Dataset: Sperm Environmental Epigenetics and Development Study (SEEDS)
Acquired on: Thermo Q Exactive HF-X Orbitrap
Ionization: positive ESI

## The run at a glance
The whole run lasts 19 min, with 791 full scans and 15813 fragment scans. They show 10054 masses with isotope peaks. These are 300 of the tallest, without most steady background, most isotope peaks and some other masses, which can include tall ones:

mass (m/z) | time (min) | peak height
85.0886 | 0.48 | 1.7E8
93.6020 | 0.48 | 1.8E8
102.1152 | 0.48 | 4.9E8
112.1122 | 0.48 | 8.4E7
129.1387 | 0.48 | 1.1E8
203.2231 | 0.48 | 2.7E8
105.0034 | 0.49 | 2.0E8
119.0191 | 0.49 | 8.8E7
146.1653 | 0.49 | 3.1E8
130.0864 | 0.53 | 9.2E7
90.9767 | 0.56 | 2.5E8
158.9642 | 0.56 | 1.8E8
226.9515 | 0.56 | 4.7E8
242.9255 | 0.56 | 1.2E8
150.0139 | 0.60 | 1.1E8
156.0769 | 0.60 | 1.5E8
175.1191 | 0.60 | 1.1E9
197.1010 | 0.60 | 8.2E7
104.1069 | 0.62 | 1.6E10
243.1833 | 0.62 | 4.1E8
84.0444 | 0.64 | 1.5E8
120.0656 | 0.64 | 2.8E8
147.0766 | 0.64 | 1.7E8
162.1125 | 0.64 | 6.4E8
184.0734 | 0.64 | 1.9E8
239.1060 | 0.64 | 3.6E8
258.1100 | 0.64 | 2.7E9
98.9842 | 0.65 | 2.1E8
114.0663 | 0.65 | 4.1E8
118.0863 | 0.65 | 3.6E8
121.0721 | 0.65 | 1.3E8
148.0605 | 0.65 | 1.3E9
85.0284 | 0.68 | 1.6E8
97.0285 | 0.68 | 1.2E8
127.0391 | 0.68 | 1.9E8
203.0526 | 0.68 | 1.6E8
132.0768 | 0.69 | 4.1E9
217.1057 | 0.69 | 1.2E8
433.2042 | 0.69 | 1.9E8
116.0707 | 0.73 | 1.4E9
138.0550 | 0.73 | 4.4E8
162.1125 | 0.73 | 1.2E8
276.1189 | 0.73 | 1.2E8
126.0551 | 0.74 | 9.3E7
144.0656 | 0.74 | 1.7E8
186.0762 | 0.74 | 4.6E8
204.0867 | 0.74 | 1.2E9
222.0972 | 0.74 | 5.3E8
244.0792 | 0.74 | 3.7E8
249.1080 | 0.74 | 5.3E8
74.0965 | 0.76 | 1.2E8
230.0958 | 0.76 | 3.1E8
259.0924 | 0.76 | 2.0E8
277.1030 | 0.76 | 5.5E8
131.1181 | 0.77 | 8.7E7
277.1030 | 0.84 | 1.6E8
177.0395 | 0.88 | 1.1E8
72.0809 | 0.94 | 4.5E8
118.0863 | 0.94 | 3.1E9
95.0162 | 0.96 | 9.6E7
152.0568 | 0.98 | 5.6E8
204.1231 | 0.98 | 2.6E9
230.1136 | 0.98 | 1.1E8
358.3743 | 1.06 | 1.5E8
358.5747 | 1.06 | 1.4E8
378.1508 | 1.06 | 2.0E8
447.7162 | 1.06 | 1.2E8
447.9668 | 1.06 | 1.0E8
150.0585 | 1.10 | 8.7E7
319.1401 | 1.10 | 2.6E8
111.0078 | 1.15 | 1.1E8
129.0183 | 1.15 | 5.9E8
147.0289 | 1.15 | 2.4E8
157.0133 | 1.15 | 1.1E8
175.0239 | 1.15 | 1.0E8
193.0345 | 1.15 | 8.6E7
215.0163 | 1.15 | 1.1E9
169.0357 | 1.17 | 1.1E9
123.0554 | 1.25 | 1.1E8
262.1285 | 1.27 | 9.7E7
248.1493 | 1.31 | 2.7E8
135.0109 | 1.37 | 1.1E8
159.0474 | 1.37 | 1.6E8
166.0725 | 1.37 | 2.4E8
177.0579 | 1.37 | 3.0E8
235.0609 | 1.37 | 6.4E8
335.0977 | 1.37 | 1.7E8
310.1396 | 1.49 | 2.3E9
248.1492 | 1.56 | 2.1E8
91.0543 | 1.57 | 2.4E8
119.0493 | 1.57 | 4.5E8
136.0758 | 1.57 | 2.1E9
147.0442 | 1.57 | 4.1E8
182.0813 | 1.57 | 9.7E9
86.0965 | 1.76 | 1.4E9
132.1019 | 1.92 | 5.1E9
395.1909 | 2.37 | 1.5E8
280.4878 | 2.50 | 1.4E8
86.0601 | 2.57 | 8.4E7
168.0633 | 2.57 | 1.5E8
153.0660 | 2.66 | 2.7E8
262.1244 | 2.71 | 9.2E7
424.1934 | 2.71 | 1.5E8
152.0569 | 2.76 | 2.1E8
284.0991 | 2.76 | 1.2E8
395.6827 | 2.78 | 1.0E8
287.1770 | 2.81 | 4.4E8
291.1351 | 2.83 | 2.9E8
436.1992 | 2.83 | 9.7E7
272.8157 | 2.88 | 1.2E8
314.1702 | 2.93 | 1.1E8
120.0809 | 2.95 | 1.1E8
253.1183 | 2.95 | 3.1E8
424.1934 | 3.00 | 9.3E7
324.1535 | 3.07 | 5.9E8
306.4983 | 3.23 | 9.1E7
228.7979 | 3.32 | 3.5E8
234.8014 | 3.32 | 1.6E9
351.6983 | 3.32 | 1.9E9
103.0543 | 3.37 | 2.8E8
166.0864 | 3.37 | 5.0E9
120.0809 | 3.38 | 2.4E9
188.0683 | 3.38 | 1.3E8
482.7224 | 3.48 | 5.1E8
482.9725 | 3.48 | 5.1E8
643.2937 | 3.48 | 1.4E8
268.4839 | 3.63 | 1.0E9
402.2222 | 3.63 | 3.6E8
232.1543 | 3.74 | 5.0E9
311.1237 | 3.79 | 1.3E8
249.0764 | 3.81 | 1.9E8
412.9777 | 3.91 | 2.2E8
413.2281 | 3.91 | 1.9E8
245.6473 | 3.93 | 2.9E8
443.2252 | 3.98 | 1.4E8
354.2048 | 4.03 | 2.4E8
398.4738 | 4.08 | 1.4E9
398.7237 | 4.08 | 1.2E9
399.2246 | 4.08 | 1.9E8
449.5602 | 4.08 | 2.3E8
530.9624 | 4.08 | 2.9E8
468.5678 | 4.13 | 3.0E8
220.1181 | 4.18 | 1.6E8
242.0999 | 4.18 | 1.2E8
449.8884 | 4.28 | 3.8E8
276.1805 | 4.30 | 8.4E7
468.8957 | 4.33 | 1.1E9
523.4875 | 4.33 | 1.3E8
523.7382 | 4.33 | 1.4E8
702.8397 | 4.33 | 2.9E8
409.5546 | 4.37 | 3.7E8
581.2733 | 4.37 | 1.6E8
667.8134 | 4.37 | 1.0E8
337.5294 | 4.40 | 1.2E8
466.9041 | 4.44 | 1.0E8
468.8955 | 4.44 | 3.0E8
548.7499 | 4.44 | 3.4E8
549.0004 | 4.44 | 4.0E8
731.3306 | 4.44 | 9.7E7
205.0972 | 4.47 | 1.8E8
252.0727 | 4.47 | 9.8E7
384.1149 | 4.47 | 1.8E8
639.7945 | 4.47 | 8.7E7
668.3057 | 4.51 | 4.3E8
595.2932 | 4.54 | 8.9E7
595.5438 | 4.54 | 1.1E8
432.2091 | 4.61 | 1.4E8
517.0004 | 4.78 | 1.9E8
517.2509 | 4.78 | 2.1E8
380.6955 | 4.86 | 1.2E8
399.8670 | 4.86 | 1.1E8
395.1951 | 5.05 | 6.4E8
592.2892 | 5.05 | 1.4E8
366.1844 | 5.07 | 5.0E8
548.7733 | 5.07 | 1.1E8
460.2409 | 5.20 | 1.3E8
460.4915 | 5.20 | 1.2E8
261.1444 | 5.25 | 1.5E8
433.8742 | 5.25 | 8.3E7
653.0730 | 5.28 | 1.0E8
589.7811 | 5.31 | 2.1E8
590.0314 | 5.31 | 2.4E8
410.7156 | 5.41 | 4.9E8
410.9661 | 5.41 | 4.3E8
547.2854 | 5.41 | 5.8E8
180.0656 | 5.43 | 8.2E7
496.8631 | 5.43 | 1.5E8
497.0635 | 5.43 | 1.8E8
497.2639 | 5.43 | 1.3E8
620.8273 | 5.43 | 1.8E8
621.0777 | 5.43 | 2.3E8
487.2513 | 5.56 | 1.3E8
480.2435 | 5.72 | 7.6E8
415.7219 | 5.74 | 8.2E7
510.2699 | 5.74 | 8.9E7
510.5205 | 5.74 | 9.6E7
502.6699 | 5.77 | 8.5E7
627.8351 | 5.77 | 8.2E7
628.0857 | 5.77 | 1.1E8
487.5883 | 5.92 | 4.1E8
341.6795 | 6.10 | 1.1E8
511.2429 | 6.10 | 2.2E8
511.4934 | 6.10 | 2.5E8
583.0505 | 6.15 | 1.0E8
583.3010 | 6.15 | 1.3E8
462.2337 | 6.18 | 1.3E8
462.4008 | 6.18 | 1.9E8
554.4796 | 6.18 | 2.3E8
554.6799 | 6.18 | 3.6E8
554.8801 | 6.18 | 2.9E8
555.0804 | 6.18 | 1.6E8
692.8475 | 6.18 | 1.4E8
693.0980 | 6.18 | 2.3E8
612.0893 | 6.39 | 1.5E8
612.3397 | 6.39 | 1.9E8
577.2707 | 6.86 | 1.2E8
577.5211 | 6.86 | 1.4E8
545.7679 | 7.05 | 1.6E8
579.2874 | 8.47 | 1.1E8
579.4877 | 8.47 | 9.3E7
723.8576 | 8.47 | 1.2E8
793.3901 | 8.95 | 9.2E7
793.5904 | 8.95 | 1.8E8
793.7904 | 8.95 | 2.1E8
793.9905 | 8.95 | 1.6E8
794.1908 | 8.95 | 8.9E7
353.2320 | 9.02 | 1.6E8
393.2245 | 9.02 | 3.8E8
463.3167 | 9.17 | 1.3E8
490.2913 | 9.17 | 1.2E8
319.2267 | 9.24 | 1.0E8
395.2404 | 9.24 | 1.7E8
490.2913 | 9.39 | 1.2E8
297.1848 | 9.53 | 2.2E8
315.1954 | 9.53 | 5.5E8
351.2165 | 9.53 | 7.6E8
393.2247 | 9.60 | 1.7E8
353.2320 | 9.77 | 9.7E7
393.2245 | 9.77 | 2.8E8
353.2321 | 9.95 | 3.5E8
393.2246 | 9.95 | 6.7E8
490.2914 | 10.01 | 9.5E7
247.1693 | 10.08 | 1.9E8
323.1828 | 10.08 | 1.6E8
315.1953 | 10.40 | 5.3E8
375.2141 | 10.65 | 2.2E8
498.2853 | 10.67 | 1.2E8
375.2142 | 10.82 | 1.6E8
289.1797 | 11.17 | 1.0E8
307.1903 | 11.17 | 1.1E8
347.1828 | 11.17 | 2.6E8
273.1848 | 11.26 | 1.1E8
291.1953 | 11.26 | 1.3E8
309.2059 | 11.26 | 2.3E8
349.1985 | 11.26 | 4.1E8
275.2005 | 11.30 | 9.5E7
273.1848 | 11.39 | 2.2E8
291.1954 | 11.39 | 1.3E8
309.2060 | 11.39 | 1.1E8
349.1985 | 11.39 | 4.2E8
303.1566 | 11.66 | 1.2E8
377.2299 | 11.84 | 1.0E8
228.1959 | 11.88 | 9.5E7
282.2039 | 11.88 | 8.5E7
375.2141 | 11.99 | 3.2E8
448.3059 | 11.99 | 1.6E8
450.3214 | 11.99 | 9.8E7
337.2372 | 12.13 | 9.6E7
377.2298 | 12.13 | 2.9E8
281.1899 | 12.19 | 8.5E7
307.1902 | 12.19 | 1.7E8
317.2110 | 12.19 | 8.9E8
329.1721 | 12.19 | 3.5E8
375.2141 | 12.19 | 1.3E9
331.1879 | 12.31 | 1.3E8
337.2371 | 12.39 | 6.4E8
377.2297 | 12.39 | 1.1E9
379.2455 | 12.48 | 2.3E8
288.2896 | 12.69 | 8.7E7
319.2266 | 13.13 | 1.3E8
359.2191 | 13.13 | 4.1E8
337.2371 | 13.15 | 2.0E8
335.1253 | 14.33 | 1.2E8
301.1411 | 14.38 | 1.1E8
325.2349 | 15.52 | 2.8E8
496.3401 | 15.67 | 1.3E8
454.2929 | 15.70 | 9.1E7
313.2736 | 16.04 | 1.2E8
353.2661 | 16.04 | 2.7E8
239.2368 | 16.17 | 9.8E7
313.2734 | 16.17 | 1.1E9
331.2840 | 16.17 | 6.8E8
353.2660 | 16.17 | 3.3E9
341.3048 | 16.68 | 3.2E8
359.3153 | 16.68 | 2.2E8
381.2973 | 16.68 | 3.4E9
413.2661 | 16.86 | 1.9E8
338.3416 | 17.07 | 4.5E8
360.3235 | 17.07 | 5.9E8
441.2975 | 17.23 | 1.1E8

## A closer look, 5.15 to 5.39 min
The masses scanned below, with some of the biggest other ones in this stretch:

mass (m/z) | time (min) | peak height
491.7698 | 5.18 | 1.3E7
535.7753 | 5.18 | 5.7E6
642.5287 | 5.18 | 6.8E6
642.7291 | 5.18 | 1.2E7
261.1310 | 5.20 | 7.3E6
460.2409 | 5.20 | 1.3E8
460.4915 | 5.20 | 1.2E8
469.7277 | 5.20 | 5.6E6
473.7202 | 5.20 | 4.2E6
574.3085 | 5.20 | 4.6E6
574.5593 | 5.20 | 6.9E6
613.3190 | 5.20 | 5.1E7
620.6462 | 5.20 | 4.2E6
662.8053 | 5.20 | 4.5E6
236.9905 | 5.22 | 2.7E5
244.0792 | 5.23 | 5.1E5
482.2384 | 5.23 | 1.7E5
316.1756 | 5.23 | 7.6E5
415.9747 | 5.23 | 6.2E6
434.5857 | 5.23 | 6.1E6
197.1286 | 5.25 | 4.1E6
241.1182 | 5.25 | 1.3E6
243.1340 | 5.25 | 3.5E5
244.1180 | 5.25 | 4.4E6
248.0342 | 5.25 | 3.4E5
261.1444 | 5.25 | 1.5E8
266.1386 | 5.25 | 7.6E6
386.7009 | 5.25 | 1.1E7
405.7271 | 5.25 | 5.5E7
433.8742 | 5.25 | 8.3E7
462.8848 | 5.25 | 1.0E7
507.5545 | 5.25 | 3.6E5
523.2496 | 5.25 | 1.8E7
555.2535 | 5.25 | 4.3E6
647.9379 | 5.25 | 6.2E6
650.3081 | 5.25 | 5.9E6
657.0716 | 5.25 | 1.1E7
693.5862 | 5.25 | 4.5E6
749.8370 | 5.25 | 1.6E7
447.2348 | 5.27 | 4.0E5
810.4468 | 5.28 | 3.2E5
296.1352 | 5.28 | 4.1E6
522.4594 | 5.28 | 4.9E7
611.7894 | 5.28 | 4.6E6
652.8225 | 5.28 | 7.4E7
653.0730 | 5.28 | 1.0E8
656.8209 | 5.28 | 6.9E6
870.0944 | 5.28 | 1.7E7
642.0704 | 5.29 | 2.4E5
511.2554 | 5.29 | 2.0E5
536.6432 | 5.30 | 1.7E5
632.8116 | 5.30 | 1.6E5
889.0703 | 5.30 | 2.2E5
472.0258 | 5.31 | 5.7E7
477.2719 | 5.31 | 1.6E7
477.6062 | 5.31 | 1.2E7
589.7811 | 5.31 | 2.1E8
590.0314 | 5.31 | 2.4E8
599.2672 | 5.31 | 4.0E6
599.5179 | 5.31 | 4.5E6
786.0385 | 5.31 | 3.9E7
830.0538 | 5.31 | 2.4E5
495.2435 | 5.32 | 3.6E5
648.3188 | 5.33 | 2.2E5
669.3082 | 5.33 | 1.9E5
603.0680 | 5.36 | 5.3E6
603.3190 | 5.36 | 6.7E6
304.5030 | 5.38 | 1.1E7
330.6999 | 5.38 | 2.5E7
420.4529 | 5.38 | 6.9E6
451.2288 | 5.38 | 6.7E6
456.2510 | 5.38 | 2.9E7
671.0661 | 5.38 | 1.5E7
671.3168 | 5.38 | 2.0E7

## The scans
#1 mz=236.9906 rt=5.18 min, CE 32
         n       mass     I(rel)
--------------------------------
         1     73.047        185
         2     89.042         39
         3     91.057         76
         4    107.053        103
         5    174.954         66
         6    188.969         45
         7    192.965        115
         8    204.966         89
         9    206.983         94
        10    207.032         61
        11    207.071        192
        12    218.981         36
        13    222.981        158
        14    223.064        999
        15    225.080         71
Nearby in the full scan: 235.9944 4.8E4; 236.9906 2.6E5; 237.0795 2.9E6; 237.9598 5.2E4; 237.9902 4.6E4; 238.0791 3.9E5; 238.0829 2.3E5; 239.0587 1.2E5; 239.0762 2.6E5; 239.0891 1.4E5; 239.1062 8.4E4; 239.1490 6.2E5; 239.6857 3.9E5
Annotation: Reads as siloxane background ion. Estimated probability 0.95. The spectrum may be mixed.

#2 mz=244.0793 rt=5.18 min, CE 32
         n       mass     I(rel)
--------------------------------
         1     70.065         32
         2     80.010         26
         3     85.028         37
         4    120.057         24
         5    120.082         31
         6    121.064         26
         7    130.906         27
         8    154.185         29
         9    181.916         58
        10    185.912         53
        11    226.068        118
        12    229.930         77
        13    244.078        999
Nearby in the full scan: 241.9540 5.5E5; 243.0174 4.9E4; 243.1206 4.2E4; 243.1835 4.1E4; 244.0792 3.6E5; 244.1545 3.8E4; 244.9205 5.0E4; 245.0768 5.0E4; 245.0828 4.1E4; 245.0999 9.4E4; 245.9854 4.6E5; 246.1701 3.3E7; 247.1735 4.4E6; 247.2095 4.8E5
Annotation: Tentative composition C8H15NNaO6+.

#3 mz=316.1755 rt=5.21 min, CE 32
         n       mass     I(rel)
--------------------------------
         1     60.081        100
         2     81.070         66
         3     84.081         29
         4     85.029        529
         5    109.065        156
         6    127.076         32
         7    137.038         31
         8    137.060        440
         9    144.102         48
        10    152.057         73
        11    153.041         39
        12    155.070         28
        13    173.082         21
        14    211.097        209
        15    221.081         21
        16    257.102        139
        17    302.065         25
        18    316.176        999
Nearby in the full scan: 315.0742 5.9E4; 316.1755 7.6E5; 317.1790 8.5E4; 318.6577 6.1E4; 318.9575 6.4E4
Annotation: acylcarnitine; CAR 8:2;O2; C15H25NO6; [M+H]+.
Annotated peaks: 60.081 = C3H10N+; 81.070 = C6H9+; 84.081 = C5H10N+; 85.029 = C4H5O2+; 109.065 = C7H9O+; 127.076 = C7H11O2+ (C8H15NO4 lost); 137.060 = C8H9O2+ (C7H17NO4 lost); 144.102 = C7H14NO2+ (C8H12O4 lost); 155.070 = C8H11O3+ (C7H15NO3 lost); 173.082 = C8H13O4+ (C7H13NO2 lost); 211.097 = C11H15O4+ (C4H11NO2 lost); 221.081 = C12H13O4+; 257.102 = C12H17O6+ (C3H9N lost); 316.176 = precursor

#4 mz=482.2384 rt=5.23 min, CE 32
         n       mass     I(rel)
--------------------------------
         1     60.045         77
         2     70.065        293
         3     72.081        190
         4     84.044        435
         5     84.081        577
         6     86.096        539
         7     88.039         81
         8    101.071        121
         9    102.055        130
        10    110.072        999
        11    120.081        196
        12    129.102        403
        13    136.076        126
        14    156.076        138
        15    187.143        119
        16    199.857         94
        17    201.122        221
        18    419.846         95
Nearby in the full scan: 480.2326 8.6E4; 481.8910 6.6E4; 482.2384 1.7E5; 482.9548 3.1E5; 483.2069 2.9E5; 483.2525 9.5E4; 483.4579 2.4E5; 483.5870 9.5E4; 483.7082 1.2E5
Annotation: By mass alone: 136.076 C8H10NO+, 129.102 C6H13N2O+, 120.081 C8H10N+, 110.072 C5H8N3+, 102.055 C4H8NO2+, 101.071 C4H9N2O+, 88.039 C3H6NO2+, 86.096 C5H12N+, 84.081 C5H10N+, 84.044 C4H6NO+, 72.081 C4H10N+, 70.065 C4H8N+, 60.045 C2H6NO+. No formula scored well. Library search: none. The spectrum may be mixed.

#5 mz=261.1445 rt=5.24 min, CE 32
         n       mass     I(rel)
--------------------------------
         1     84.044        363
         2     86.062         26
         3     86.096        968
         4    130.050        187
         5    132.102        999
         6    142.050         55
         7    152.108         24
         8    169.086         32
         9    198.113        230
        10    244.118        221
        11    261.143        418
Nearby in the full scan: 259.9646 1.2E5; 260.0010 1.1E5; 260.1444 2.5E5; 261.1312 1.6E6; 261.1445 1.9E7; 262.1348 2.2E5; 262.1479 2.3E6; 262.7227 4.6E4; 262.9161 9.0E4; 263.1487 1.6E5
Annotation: gamma-Glutamylleucine, C11H20N2O5, [M+H]+, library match (level 2). SMILES CC(C)CC(N=C(O)CCC(N)C(=O)O)C(=O)O No standard was run, so an isomer is possible. Compound class: Organic acids and derivatives > Carboxylic acids and derivatives.
Annotated peaks: 84.044 = C4H6NO+ (C7H15NO4 lost); 86.096 = C5H12N+ (C6H9NO5 lost); 130.050 = C5H8NO3+ (C6H13NO2 lost); 132.102 = C6H14NO2+ (C5H7NO3 lost); 142.050 = C6H8NO3+ (C5H13NO2 lost); 152.108 = C9H14NO+ (C2H7NO4 lost); 169.086 = C9H13O3+ (C2H8N2O2 lost); 198.113 = C10H16NO3+ (CH5NO2 lost); 244.118 = C11H18NO5+ (NH3 lost); 261.143 = precursor

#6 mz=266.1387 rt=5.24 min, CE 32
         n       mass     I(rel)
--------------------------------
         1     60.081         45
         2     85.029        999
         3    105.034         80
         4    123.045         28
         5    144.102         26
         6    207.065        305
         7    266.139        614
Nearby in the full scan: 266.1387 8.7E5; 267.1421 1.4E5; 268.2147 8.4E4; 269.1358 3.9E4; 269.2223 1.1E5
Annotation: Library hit: Benzoyl-carnitine; C14H20NO4; [M]+; C[N+](C)(C)CC(CC(=O)O)OC(=O)c1ccccc1. Compound class: Benzene and substituted derivatives.
Annotated peaks: 60.081 = C3H10N+ protonated trimethylamine; 85.029 = C4H5O2+ acylcarnitine marker; 105.034 = C7H5O+ benzoyl; 123.045 = C7H7O2+ (C7H13NO2 lost); 144.102 = C7H14NO2+ (C7H6O2 lost); 207.065 = C11H11O4+ (C3H9N lost); 266.139 = precursor

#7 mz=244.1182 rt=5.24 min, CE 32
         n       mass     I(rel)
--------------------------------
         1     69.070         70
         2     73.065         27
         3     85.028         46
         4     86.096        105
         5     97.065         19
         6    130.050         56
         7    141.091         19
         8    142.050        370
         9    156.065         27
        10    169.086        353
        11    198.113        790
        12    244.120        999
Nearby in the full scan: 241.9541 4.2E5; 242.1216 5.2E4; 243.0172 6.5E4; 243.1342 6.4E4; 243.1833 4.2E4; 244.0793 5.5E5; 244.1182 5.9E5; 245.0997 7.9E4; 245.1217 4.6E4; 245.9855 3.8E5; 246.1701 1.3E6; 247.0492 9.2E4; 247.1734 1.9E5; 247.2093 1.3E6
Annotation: Comes out with scan 5, and the two masses fit one molecule, C11H20N2O5, as [M+H]+ there and [M+H-NH3]+ here. So this ion is probably C11H18NO5+.
Annotated peaks: 69.070 = C5H9+ (C6H9NO5 lost); 85.028 = C4H5O2+ (C7H13NO3 lost); 86.096 = C5H12N+ (C6H6O5 lost); 130.050 = C5H8NO3+ (C6H10O2 lost); 142.050 = C6H8NO3+ (C5H10O2 lost); 169.086 = C9H13O3+ (C2H5NO2 lost); 198.113 = C10H16NO3+ (CH2O2 lost); 244.120 = precursor

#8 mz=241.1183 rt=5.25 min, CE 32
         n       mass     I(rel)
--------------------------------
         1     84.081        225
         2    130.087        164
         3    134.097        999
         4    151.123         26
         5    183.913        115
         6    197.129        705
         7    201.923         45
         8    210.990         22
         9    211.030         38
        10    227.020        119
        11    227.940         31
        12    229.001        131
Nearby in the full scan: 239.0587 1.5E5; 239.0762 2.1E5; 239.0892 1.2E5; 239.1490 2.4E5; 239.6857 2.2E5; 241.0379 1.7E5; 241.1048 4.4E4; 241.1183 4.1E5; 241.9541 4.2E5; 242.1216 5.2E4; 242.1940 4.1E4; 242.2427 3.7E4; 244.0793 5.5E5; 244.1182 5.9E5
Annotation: Ion C11H17N2O4+, likely [M+H]+ of C11H16N2O4; structure open. Estimated probability 0.88. Class: Carboxylic acids and derivatives.
Candidates for C11H16N2O4 [M+H]+, with the chance of each: NC(CCCCn1cccc1C(=O)O)C(=O)O (in silico): 0.12; something else: 0.88
Annotated peaks: 84.081 = C5H10N+ (C6H7NO4 lost); 130.087 = C6H12NO2+ (C5H5NO2 lost); 134.097 = C9H12N+ (C2H5NO4 lost); 197.129 = C10H17N2O2+ (CO2 lost)

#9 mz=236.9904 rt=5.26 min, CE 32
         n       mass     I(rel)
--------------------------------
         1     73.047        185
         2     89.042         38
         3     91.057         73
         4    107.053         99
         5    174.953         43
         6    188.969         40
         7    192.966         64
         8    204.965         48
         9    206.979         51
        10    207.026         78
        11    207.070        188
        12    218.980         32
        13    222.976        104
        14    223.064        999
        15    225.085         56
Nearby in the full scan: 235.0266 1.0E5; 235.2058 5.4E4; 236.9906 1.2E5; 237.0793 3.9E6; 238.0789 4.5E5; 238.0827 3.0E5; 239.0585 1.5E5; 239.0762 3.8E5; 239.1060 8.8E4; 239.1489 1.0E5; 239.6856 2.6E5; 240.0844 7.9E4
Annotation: Reads as siloxane background ion. Estimated probability 0.95. The spectrum may be mixed.

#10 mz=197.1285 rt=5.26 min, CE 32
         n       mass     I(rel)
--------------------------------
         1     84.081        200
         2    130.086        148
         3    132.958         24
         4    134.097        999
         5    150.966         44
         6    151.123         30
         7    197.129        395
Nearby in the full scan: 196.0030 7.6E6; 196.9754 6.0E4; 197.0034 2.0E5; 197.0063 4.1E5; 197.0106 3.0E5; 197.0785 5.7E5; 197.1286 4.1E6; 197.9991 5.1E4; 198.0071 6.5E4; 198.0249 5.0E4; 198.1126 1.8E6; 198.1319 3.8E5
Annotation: Ion formula C10H17N2O2+; adduct and structure open. Estimated probability 1.00. Class: Carboxylic acids and derivatives.
Annotated peaks: 84.081 = C5H10N+ (C5H7NO2 lost); 130.086 = C6H12NO2+ (C4H5N lost); 134.097 = C9H12N+ (CH5NO2 lost); 197.129 = precursor

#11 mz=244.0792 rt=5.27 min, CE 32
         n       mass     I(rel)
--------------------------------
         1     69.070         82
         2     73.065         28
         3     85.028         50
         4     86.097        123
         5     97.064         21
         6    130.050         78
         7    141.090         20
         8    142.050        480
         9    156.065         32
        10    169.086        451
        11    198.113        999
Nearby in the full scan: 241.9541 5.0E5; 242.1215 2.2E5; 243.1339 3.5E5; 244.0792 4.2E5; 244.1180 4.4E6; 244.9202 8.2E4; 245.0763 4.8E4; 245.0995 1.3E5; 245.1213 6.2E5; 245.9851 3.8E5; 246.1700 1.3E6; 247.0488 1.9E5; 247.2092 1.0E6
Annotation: Ion formula C8H15NNaO6+; adduct and structure open. A better scan would help confirm this. The spectrum may be mixed.

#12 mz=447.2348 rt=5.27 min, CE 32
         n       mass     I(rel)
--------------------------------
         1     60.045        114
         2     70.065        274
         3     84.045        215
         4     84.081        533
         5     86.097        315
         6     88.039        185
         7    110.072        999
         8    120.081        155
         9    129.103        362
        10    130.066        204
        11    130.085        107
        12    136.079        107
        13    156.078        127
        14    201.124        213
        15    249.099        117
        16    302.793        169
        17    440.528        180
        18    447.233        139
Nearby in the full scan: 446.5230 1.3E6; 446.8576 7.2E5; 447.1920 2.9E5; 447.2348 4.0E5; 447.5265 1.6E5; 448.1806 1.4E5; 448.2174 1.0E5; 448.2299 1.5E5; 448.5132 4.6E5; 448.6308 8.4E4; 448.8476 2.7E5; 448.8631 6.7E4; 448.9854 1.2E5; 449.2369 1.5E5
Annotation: By mass alone: 120.081 C8H10N+, 110.072 C5H8N3+, 88.039 C3H6NO2+, 86.097 C5H12N+, 84.081 C5H10N+, 84.045 C4H6NO+, 70.065 C4H8N+. No formula scored well. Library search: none. The spectrum may be mixed.

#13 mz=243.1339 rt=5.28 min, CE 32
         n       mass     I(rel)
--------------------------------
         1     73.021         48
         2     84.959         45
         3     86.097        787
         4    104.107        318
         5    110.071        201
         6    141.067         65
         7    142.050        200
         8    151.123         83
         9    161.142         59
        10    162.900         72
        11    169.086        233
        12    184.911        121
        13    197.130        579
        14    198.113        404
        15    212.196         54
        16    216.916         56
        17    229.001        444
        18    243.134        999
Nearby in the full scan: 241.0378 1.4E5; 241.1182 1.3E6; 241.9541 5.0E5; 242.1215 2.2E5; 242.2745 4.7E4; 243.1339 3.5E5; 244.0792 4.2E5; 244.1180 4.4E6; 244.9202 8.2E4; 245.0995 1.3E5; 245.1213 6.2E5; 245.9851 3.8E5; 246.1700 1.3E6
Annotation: Tentative composition C11H19N2O4+. Estimated probability 0.78.
Candidates, with the chance of each: Glu-Leu, CC(C)CC(NC(=O)C(N)CCC(=O)O)C(=O)O as [M+H-H2O]+: 0.16; gamma-Glu-Ile, CCC(C)C(NC(=O)CCC(N)C(=O)O)C(=O)O as [M+H-H2O]+: 0.14; gamma-Glutamylleucine, CC(C)CC(NC(=O)CCC(N)C(=O)O)C(=O)O as [M+H-H2O]+: 0.07; Pyroglutamylleucine, CC(C)CC(NC(=O)C1CCC(=O)N1)C(=O)O as [M+H]+: 0.07; something else: 0.56
Annotated peaks: 86.097 = C5H12N+ (C6H7NO4 lost); 104.107 = C5H14NO+ (C6H5NO3 lost); 141.067 = C6H9N2O2+ (C5H10O2 lost); 142.050 = C6H8NO3+ (C5H11NO lost); 151.123 = C9H15N2+ (C2H4O4 lost); 169.086 = C9H13O3+ (C2H6N2O lost); 197.130 = C10H17N2O2+ (CH2O2 lost); 198.113 = C10H16NO3+ (CH3NO lost); 243.134 = precursor

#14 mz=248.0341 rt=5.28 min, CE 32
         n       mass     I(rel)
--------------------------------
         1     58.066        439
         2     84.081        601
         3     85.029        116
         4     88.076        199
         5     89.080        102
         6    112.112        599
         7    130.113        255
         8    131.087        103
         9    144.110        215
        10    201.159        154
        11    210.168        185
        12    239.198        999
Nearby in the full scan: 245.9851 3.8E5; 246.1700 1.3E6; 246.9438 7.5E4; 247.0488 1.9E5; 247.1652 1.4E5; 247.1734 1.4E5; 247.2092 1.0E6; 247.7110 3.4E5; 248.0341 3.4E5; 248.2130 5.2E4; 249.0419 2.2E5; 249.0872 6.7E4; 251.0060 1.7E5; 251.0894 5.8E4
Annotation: Reads as inorganic or metal-containing ion. A better scan would help confirm this. Estimated probability 0.78. The spectrum may be mixed.

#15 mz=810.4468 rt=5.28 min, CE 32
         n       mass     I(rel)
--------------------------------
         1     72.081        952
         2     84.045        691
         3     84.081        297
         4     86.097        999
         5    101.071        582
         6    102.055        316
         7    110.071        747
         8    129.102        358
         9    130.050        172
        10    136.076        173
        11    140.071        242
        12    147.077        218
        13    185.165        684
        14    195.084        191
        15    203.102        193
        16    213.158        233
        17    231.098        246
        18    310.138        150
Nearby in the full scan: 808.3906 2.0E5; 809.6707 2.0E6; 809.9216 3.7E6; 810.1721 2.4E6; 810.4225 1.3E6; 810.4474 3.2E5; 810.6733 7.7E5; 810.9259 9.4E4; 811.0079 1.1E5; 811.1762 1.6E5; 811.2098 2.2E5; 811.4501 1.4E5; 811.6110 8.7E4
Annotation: Tentative composition C35H60N11O11+. Estimated probability 0.77. The spectrum may be mixed.
Annotated peaks: 72.081 = C4H10N+; 84.045 = C4H6NO+; 84.081 = C5H10N+; 86.097 = C5H12N+; 101.071 = C4H9N2O+; 102.055 = C4H8NO2+; 110.071 = C5H8N3+; 129.102 = C6H13N2O+; 130.050 = C5H8NO3+; 136.076 = C8H10NO+; 140.071 = C7H10NO2+; 147.077 = C5H11N2O3+; 185.165 = C10H21N2O+; 231.098 = C9H15N2O5+; 310.138 = C10H16N9O3+

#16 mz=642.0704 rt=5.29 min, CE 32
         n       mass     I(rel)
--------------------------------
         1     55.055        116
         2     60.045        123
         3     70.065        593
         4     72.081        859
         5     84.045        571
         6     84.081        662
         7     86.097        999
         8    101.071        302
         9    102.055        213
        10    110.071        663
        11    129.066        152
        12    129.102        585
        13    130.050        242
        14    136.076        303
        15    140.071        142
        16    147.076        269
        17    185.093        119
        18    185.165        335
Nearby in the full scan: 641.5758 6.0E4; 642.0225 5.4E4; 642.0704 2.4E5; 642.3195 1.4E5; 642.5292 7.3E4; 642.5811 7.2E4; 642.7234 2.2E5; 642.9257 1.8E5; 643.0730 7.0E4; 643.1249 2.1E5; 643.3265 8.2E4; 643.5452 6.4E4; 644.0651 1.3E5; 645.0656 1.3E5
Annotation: By mass alone: 147.076 C5H11N2O3+, 140.071 C7H10NO2+, 130.050 C5H8NO3+, 129.102 C6H13N2O+, 129.066 C5H9N2O2+, 110.071 C5H8N3+, 102.055 C4H8NO2+, 101.071 C4H9N2O+, 86.097 C5H12N+, 84.081 C5H10N+, 84.045 C4H6NO+, 72.081 C4H10N+, 70.065 C4H8N+, 60.045 C2H6NO+, 55.055 C4H7+. No formula scored well. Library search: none. The spectrum may be mixed.

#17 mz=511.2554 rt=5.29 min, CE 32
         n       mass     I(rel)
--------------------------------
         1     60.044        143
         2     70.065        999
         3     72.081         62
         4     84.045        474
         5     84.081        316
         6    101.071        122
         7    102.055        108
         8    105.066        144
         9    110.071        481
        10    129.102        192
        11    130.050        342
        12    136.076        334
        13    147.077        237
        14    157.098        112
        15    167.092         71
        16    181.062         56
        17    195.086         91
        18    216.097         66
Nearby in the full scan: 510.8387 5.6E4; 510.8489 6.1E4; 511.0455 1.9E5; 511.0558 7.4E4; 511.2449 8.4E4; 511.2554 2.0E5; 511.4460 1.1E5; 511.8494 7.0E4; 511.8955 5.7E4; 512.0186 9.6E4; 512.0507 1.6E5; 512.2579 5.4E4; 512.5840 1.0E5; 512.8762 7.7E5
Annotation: By mass alone: 167.092 C6H15O5+, 147.077 C5H11N2O3+, 136.076 C8H10NO+, 130.050 C5H8NO3+, 129.102 C6H13N2O+, 110.071 C5H8N3+, 105.066 C3H9N2O2+, 102.055 C4H8NO2+, 101.071 C4H9N2O+, 84.081 C5H10N+, 84.045 C4H6NO+, 72.081 C4H10N+, 70.065 C4H8N+, 60.044 C2H6NO+. Tentative formulas, best first: C27H35N4O6+ 0.22. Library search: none. The spectrum may be mixed.

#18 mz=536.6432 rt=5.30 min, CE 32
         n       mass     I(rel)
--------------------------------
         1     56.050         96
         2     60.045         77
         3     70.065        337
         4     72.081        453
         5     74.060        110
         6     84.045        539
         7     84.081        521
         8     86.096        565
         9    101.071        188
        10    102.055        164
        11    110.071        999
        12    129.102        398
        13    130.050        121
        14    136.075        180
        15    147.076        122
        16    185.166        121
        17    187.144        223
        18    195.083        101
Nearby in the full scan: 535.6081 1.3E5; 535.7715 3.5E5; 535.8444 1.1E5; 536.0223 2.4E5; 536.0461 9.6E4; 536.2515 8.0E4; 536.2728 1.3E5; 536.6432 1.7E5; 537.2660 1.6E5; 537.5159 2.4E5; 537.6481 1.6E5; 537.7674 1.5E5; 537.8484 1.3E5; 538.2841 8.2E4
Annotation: By mass alone: 147.076 C5H11N2O3+, 130.050 C5H8NO3+, 129.102 C6H13N2O+, 110.071 C5H8N3+, 102.055 C4H8NO2+, 101.071 C4H9N2O+, 86.096 C5H12N+, 84.081 C5H10N+, 84.045 C4H6NO+, 74.060 C3H8NO+, 72.081 C4H10N+, 70.065 C4H8N+, 60.045 C2H6NO+, 56.050 C3H6N+. No formula scored well. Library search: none. The spectrum may be mixed.

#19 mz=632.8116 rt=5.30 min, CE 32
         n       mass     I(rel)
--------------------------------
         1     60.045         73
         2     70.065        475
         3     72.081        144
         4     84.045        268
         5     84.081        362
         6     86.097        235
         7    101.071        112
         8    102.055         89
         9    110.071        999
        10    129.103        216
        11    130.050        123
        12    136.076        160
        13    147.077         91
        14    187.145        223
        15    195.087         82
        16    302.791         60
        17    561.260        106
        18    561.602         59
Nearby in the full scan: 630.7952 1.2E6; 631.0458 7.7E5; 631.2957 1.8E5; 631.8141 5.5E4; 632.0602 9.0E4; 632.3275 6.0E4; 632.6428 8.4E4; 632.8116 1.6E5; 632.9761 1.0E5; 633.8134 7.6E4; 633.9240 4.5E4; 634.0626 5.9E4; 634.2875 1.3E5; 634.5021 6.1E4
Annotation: By mass alone: 147.077 C5H11N2O3+, 136.076 C8H10NO+, 130.050 C5H8NO3+, 129.103 C6H13N2O+, 110.071 C5H8N3+, 102.055 C4H8NO2+, 101.071 C4H9N2O+, 86.097 C5H12N+, 84.081 C5H10N+, 84.045 C4H6NO+, 72.081 C4H10N+, 70.065 C4H8N+, 60.045 C2H6NO+. No formula scored well. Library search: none. The spectrum may be mixed.

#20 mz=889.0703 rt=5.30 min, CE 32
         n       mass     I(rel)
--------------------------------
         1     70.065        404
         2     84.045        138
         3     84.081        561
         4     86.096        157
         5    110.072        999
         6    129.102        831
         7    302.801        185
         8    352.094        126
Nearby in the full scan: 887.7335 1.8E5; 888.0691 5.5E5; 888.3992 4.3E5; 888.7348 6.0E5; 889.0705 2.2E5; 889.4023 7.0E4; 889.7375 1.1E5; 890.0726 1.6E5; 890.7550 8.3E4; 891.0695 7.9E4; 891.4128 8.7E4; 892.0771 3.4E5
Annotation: By mass alone: 129.102 C6H13N2O+, 110.072 C5H8N3+, 86.096 C5H12N+, 84.081 C5H10N+, 84.045 C4H6NO+, 70.065 C4H8N+. No formula scored well. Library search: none. The spectrum may be mixed.

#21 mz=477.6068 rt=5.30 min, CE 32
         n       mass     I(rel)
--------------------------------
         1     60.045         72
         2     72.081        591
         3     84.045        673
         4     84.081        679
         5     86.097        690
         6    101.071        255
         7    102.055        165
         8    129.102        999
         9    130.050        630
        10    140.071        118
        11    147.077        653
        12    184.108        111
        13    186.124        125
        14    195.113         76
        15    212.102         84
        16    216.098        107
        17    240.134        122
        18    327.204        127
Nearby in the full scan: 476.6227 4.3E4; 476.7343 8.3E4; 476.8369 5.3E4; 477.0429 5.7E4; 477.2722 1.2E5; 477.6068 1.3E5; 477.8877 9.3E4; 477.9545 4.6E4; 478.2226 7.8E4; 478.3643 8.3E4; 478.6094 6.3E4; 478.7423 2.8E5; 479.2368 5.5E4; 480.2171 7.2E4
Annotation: By mass alone: 147.077 C5H11N2O3+, 140.071 C7H10NO2+, 130.050 C5H8NO3+, 129.102 C6H13N2O+, 102.055 C4H8NO2+, 101.071 C4H9N2O+, 86.097 C5H12N+, 84.081 C5H10N+, 84.045 C4H6NO+, 72.081 C4H10N+, 60.045 C2H6NO+. No formula scored well. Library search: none. The spectrum may be mixed.

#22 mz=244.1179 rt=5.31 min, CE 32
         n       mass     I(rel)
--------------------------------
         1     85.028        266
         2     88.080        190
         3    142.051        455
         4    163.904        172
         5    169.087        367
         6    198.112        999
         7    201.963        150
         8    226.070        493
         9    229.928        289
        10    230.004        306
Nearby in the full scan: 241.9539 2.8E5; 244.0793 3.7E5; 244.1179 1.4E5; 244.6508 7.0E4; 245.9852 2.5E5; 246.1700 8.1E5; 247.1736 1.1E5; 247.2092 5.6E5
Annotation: Elutes with scan 5, and together they fit one molecule, C11H20N2O5, as [M+H]+ there and [M+H-NH3]+ here. So this ion is probably C11H18NO5+.

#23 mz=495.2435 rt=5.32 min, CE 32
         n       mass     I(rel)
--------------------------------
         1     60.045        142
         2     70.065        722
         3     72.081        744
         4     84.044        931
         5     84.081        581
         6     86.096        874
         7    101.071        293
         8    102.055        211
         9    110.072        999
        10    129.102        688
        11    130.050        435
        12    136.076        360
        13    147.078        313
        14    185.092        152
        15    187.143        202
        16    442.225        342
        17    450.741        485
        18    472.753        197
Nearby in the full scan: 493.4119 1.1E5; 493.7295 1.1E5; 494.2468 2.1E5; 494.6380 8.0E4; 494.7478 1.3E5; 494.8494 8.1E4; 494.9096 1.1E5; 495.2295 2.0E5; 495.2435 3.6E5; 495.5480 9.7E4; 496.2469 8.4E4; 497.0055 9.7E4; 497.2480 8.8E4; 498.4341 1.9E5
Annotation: By mass alone: 136.076 C8H10NO+, 130.050 C5H8NO3+, 110.072 C5H8N3+, 102.055 C4H8NO2+, 101.071 C4H9N2O+, 86.096 C5H12N+, 84.081 C5H10N+, 84.044 C4H6NO+, 72.081 C4H10N+, 70.065 C4H8N+, 60.045 C2H6NO+. No formula scored well. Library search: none. The spectrum may be mixed.

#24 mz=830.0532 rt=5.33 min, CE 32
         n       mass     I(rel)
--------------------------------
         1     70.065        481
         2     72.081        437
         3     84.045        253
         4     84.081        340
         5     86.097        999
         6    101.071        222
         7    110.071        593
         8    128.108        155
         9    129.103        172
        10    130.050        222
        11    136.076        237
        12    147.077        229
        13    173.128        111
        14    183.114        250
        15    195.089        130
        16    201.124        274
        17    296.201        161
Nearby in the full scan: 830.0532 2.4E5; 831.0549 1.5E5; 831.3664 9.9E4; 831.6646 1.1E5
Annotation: By mass alone: 136.076 C8H10NO+, 130.050 C5H8NO3+, 129.103 C6H13N2O+, 110.071 C5H8N3+, 101.071 C4H9N2O+, 86.097 C5H12N+, 84.081 C5H10N+, 84.045 C4H6NO+, 72.081 C4H10N+, 70.065 C4H8N+. No formula scored well. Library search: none.

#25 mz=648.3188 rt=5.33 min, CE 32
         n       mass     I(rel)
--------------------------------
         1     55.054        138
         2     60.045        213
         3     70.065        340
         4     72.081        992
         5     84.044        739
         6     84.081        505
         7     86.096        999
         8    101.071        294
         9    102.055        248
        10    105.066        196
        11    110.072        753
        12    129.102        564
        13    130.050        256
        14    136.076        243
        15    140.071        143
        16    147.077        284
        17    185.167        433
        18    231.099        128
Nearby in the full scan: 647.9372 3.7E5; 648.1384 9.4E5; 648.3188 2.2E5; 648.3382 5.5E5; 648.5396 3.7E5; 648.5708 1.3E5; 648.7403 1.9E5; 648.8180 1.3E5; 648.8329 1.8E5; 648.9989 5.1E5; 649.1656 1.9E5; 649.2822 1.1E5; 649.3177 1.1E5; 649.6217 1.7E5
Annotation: By mass alone: 147.077 C5H11N2O3+, 140.071 C7H10NO2+, 136.076 C8H10NO+, 130.050 C5H8NO3+, 110.072 C5H8N3+, 105.066 C3H9N2O2+, 102.055 C4H8NO2+, 101.071 C4H9N2O+, 86.096 C5H12N+, 84.081 C5H10N+, 84.044 C4H6NO+, 72.081 C4H10N+, 70.065 C4H8N+, 60.045 C2H6NO+, 55.054 C4H7+. No formula scored well. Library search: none. The spectrum may be mixed.

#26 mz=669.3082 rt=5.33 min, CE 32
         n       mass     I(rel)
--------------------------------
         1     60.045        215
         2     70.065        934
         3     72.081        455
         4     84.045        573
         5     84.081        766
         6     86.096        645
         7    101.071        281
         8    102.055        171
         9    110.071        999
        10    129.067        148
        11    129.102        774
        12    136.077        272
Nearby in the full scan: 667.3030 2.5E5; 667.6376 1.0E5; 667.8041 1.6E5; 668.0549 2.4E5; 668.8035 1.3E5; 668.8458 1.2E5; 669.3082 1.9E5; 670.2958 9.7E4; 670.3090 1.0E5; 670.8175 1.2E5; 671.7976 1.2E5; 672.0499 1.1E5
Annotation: By mass alone: 129.102 C6H13N2O+, 129.067 C5H9N2O2+, 110.071 C5H8N3+, 102.055 C4H8NO2+, 101.071 C4H9N2O+, 86.096 C5H12N+, 84.081 C5H10N+, 84.045 C4H6NO+, 72.081 C4H10N+, 70.065 C4H8N+, 60.045 C2H6NO+. No formula scored well. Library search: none. The spectrum may be mixed.

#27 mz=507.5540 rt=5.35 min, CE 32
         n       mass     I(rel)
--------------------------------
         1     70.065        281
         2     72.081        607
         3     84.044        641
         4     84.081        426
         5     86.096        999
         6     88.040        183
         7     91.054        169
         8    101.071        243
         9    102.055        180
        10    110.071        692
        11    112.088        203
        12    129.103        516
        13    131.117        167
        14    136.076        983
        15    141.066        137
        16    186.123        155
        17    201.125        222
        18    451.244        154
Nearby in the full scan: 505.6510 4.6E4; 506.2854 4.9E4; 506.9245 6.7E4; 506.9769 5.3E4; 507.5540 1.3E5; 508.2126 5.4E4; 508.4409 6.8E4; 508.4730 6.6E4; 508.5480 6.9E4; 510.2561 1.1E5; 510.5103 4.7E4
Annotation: By mass alone: 141.066 C6H9N2O2+, 136.076 C8H10NO+, 129.103 C6H13N2O+, 110.071 C5H8N3+, 102.055 C4H8NO2+, 101.071 C4H9N2O+, 91.054 C7H7+, 88.040 C3H6NO2+, 86.096 C5H12N+, 84.081 C5H10N+, 84.044 C4H6NO+, 72.081 C4H10N+, 70.065 C4H8N+. No formula scored well. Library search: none. The spectrum may be mixed.

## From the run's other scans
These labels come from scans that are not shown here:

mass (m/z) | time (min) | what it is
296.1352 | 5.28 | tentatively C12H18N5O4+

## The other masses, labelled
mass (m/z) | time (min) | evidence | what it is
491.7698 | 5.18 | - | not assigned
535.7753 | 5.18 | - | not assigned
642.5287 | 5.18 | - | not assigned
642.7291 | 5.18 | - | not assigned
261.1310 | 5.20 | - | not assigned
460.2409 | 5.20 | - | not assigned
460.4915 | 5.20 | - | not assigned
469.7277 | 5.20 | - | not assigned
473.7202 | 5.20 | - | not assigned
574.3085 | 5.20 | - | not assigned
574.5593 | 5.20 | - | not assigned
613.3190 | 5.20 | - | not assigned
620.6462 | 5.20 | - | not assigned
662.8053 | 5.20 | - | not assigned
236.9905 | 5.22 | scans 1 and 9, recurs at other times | probably a siloxane background ion (perhaps background, or a peak's tail)
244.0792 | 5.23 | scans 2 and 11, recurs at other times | tentatively C8H15NNaO6+ (perhaps background, or a peak's tail)
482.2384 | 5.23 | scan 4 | not assigned
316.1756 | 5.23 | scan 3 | CAR 8:2;O2, C15H25NO6 [M+H]+
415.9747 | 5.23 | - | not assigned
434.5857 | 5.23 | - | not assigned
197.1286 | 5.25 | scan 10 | C10H17N2O2+
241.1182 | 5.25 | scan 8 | probably C11H16N2O4 [M+H]+
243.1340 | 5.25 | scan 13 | tentatively C11H19N2O4+
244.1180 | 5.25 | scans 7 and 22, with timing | probably [M+H-NH3]+ of the molecule that gives 261.1444 (putatively gamma-Glutamylleucine or an isomer)
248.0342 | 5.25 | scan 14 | probably an inorganic or metal-containing ion
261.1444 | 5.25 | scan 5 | putatively gamma-Glutamylleucine or an isomer, C11H20N2O5 [M+H]+
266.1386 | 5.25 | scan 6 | putatively Benzoyl-carnitine, C14H20NO4 [M]+
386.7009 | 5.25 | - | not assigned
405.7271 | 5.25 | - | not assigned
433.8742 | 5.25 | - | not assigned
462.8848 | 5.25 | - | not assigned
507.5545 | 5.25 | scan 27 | not assigned
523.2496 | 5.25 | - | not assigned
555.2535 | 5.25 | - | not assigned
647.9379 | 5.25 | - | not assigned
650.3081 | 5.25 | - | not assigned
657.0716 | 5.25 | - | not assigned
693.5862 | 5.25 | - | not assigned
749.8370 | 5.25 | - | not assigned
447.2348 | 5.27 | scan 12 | not assigned
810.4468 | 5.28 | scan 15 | tentatively C35H60N11O11+ (the spectrum may be mixed)
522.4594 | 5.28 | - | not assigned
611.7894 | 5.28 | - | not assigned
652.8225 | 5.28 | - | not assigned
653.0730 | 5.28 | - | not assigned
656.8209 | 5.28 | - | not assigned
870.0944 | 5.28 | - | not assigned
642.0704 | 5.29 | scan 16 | not assigned
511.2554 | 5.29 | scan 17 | not assigned
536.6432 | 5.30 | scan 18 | not assigned
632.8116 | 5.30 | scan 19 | not assigned
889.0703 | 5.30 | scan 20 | not assigned
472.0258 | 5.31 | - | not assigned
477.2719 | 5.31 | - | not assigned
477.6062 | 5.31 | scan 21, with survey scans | probably an isotope peak of 477.2719
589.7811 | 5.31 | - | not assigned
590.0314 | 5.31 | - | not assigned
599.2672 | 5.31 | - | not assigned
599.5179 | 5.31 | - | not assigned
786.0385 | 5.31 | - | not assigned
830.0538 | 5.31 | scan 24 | not assigned
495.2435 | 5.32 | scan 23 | not assigned
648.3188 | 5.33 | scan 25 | not assigned
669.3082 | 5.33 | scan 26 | not assigned
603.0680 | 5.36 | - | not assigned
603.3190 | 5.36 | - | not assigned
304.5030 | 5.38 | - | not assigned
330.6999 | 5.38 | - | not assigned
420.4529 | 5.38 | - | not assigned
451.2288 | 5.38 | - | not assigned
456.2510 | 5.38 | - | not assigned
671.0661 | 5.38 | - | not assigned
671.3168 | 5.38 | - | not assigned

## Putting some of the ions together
- At 5.25 min, 2 masses probably come from one molecule, putatively gamma-Glutamylleucine or an isomer (C11H20N2O5): 261.1444 [M+H]+ and 244.1180 [M+H-NH3]+.